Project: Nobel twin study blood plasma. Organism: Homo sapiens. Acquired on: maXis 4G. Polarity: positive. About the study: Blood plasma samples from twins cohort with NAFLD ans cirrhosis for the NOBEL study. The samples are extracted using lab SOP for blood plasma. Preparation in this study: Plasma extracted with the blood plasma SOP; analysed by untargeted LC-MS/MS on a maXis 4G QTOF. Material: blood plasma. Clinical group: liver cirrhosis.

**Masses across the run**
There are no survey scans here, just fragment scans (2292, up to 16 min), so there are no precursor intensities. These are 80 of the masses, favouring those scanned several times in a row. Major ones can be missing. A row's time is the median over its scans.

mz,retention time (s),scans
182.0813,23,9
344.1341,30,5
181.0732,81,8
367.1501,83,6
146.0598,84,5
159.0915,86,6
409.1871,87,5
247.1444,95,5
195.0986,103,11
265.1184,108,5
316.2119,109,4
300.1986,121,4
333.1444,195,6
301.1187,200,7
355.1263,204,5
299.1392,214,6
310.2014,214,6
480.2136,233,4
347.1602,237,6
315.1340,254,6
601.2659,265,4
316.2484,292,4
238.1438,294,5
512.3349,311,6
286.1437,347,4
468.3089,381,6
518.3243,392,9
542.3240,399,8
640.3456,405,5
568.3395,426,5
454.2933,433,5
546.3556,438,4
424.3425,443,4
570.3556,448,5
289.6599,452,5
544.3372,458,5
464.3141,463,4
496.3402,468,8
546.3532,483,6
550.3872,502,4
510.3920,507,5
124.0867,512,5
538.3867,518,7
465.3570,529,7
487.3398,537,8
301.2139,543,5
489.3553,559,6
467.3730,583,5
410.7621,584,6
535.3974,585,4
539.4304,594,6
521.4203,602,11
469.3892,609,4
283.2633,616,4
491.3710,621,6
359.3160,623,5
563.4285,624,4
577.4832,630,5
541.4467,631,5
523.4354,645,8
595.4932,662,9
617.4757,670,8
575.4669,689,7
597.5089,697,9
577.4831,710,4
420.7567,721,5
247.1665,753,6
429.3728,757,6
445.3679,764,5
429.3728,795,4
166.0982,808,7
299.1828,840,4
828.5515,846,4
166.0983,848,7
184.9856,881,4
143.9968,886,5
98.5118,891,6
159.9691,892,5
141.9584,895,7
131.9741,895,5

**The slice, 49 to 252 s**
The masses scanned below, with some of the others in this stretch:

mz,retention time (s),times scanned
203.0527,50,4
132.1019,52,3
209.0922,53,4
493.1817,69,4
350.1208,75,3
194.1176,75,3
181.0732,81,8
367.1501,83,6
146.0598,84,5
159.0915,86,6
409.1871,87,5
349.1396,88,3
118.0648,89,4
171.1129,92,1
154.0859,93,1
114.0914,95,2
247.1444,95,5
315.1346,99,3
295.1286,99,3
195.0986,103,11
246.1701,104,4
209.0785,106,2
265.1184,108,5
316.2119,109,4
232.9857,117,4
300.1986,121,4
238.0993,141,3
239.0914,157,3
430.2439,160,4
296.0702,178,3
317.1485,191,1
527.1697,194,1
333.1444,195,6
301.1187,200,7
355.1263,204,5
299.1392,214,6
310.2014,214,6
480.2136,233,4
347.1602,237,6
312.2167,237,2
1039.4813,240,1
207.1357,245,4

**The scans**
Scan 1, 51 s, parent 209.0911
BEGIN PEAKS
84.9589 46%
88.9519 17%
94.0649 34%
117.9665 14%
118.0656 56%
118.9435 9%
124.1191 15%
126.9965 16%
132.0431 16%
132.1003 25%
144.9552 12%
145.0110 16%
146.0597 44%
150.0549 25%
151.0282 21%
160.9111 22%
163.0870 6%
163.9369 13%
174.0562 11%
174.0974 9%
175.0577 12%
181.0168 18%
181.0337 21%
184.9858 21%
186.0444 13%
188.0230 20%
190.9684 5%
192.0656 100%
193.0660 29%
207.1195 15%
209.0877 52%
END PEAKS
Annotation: Low-mass fragments fit 118.0656 C8H8N+, 94.0649 C6H8N+. Formula: undetermined. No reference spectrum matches.

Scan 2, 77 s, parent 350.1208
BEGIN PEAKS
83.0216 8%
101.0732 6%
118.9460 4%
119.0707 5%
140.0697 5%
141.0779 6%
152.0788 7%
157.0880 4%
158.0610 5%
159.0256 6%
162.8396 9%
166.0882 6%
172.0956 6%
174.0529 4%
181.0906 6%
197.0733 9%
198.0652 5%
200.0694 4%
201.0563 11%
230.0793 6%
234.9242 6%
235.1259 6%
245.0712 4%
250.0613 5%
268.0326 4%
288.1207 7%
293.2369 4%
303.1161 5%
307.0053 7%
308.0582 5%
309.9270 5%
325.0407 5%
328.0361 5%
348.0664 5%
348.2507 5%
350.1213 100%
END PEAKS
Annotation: Best ion formula, uncertain: C15H21NNaO7+. A better scan would help confirm this.

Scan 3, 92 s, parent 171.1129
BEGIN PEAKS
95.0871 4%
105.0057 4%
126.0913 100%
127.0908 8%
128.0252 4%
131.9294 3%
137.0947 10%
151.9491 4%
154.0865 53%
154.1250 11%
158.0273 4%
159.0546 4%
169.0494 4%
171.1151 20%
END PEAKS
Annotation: Neutral losses: NH3 to 154.0865, CH3NO to 126.0913. Tentatively Levetiracetam, CCC(C(N)=O)N1CCCC1=O (C8H14N2O2, [M+H]+). A better scan would help confirm this.
Possible structures for C8H14N2O2 [M+H]+ (probability): Levetiracetam, CCC(C(N)=O)N1CCCC1=O (62%); other (38%)

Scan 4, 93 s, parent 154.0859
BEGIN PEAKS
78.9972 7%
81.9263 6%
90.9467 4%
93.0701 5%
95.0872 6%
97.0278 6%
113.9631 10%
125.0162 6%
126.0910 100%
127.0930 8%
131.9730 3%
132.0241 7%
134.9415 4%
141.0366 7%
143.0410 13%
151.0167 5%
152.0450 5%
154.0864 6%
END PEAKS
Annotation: Appears at about the same time as scan 3, and the two masses fit one molecule, C8H14N2O2, as [M+H]+ there and [M+H-NH3]+ here. So this ion is probably C8H12NO2+.

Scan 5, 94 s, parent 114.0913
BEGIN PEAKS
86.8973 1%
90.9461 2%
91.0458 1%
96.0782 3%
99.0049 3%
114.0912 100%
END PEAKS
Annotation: Best ion formula, uncertain: C6H12NO+.

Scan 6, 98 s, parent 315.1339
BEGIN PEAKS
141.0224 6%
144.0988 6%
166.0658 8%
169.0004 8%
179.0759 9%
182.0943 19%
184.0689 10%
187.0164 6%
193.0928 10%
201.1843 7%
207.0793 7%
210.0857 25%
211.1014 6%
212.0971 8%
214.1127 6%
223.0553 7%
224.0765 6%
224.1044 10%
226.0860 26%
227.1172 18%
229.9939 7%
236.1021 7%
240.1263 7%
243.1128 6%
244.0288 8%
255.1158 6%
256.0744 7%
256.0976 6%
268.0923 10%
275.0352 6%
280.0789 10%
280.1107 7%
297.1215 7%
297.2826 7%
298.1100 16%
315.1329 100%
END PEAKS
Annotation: Ion C17H19N2O4+, likely [M+H]+ of C17H18N2O4; structure open.

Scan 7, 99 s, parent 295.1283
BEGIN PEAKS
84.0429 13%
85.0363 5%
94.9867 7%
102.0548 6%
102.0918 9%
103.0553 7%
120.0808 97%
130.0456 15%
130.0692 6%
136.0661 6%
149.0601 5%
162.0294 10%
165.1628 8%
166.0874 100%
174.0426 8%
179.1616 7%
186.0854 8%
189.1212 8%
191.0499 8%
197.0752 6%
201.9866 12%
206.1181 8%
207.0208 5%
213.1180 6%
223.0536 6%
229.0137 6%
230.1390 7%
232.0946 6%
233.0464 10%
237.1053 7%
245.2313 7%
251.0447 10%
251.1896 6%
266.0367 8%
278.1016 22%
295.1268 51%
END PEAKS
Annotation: Neutral losses: NH3 to 278.1016. Tentatively Glutamylphenylalanine, NC(CCC(=O)NC(Cc1ccccc1)C(=O)O)C(=O)O (C14H18N2O5, [M+H]+).

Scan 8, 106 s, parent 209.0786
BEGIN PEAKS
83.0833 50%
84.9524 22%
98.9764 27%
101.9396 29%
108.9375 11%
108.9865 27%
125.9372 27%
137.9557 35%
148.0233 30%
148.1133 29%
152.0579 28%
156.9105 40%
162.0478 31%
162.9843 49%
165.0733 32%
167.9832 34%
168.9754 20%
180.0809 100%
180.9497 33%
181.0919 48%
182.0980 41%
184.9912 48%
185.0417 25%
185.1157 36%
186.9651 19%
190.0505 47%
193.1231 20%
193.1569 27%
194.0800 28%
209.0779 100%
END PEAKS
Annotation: Best ion formula, uncertain: C9H14NaO4+. This ion alone may not settle the call. Some main peaks are unassigned, so the spectrum may be mixed.

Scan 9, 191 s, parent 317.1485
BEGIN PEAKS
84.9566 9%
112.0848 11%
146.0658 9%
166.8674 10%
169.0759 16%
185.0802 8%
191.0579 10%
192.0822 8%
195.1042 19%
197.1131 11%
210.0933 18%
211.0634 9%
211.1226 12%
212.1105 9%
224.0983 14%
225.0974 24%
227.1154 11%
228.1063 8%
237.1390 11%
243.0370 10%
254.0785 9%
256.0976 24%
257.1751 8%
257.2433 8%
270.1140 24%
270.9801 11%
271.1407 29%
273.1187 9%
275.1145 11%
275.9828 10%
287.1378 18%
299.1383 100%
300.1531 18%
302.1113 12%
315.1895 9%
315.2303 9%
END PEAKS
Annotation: Neutral losses: H2O to 299.1383, CH2O to 287.1378. Best ion formula, uncertain: C17H21N2O4+. A better scan would help confirm this.

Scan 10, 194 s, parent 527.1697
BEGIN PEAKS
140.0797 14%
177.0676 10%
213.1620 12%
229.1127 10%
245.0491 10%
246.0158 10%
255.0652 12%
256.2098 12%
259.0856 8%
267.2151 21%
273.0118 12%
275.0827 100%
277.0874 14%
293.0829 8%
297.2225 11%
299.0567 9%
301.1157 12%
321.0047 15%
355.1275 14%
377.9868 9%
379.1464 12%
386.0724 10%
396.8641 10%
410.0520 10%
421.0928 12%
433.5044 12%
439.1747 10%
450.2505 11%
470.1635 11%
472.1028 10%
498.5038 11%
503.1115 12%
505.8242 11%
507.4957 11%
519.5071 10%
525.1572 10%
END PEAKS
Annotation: The ion is C30H24N4NaO4+. This ion alone may not settle the call.

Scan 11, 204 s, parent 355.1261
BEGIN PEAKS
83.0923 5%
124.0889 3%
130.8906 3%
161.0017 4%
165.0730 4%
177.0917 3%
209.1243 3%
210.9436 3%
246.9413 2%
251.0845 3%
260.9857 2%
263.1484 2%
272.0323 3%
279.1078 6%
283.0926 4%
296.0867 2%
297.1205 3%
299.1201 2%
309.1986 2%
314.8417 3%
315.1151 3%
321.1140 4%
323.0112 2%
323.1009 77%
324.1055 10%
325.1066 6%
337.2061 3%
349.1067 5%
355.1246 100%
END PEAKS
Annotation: Ion C17H20N2NaO5+, likely [M+Na]+ of C17H20N2O5; structure open. This ion alone may not settle the call.

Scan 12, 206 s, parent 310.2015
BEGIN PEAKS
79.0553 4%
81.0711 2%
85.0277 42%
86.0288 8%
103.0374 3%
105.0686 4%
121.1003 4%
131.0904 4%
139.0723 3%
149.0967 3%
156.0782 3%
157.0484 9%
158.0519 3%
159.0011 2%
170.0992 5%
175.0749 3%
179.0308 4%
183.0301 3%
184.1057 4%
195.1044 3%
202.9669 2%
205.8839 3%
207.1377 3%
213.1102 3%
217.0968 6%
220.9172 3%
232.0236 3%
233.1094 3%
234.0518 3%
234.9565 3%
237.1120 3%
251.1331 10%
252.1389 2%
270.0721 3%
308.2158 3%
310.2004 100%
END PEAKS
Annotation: The ion is C17H28NO4+. Class: Fatty Acyls.

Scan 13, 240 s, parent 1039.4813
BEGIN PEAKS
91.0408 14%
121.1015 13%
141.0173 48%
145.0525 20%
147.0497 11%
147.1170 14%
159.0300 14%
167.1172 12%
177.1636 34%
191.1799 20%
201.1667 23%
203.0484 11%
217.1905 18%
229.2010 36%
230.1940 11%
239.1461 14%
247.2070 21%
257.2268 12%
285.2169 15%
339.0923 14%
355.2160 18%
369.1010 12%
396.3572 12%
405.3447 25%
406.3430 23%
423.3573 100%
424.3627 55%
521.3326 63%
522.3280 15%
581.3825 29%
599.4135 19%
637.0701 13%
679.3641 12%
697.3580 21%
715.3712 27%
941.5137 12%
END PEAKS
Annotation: Low-mass fragments fit 147.1170 C11H15+, 121.1015 C9H13+. Formula: undetermined. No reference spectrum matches.

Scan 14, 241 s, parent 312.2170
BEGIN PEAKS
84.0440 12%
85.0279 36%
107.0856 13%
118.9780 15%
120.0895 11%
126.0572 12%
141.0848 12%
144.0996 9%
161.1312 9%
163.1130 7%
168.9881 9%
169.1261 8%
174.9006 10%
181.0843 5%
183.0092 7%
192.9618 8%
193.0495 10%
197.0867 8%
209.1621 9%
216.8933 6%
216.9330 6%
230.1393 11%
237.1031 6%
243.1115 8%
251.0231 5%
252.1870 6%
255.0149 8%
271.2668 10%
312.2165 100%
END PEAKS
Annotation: Ion C17H30NO4+, likely [M+H]+ of C17H29NO4; structure open.

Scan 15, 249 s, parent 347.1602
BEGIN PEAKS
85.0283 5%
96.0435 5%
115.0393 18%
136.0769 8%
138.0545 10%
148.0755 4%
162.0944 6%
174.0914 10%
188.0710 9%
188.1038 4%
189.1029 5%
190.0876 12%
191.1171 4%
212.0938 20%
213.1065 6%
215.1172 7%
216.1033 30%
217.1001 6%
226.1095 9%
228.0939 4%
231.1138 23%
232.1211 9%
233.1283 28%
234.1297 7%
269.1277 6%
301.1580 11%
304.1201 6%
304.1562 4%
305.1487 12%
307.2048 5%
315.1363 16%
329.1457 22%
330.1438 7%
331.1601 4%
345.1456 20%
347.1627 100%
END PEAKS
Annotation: Neutral losses: C2H2O to 305.1487, C5H8O4 to 215.1172. Low-mass fragments fit 138.0545 C7H8NO2+, 115.0393 C5H7O3+, 85.0283 C4H5O2+. Formula: undetermined. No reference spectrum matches.

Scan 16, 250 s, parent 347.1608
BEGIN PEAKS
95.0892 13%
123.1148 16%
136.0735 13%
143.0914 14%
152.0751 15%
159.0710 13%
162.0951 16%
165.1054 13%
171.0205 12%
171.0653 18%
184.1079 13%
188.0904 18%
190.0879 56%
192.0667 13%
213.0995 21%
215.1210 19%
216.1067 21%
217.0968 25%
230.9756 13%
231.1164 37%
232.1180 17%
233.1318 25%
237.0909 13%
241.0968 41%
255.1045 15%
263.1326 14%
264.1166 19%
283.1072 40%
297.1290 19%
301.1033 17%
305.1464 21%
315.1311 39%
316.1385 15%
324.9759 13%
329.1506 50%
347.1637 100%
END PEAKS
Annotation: Neutral losses: H2O to 329.1506. Low-mass fragments fit 171.0653 C8H11O4+. Formula: undetermined. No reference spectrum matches.

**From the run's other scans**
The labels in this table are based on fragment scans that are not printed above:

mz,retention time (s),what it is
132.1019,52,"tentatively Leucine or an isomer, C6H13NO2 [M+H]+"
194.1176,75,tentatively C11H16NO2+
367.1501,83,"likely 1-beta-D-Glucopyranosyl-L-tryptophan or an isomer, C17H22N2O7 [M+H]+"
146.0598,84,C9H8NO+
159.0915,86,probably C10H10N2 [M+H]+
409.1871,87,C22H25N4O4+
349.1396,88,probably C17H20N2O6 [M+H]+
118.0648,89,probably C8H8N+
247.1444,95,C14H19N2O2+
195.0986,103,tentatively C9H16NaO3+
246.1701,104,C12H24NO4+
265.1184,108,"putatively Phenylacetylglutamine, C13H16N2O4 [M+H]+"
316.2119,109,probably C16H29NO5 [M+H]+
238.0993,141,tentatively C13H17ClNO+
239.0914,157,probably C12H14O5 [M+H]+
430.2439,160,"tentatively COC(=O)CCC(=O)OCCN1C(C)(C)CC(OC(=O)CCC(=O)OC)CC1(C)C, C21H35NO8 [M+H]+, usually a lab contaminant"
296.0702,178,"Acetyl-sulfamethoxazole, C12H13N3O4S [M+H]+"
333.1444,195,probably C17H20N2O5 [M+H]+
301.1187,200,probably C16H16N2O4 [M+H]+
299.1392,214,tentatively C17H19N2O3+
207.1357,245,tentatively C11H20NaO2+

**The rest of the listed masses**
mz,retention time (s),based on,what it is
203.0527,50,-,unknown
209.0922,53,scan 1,unknown
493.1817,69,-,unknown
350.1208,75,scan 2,tentatively C15H21NNaO7+
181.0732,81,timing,probably [M+Na]+ of the molecule that gives 159.0915 (C10H10N2)
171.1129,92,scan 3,"tentatively Levetiracetam, C8H14N2O2 [M+H]+"
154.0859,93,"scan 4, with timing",probably [M+H-NH3]+ of the molecule that gives 171.1129 (tentatively Levetiracetam)
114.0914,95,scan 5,tentatively C6H12NO+
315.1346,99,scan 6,probably C17H18N2O4 [M+H]+
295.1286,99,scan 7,"tentatively Glutamylphenylalanine, C14H18N2O5 [M+H]+"
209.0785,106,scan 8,tentatively C9H14NaO4+ (the spectrum may be mixed)
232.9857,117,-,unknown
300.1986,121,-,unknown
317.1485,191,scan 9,tentatively C17H21N2O4+
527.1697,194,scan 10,probably C30H24N4NaO4+
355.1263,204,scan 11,probably C17H20N2O5 [M+Na]+
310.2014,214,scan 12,C17H28NO4+
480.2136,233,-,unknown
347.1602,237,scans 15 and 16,unknown
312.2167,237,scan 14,probably C17H29NO4 [M+H]+
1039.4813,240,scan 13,unknown

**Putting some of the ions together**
- At 86 s, 2 masses probably come from one molecule, C10H10N2: 159.0915 [M+H]+ and 181.0732 [M+Na]+.
- At 92 s, 2 masses probably come from one molecule, tentatively Levetiracetam (C8H14N2O2): 171.1129 [M+H]+ and 154.0859 [M+H-NH3]+.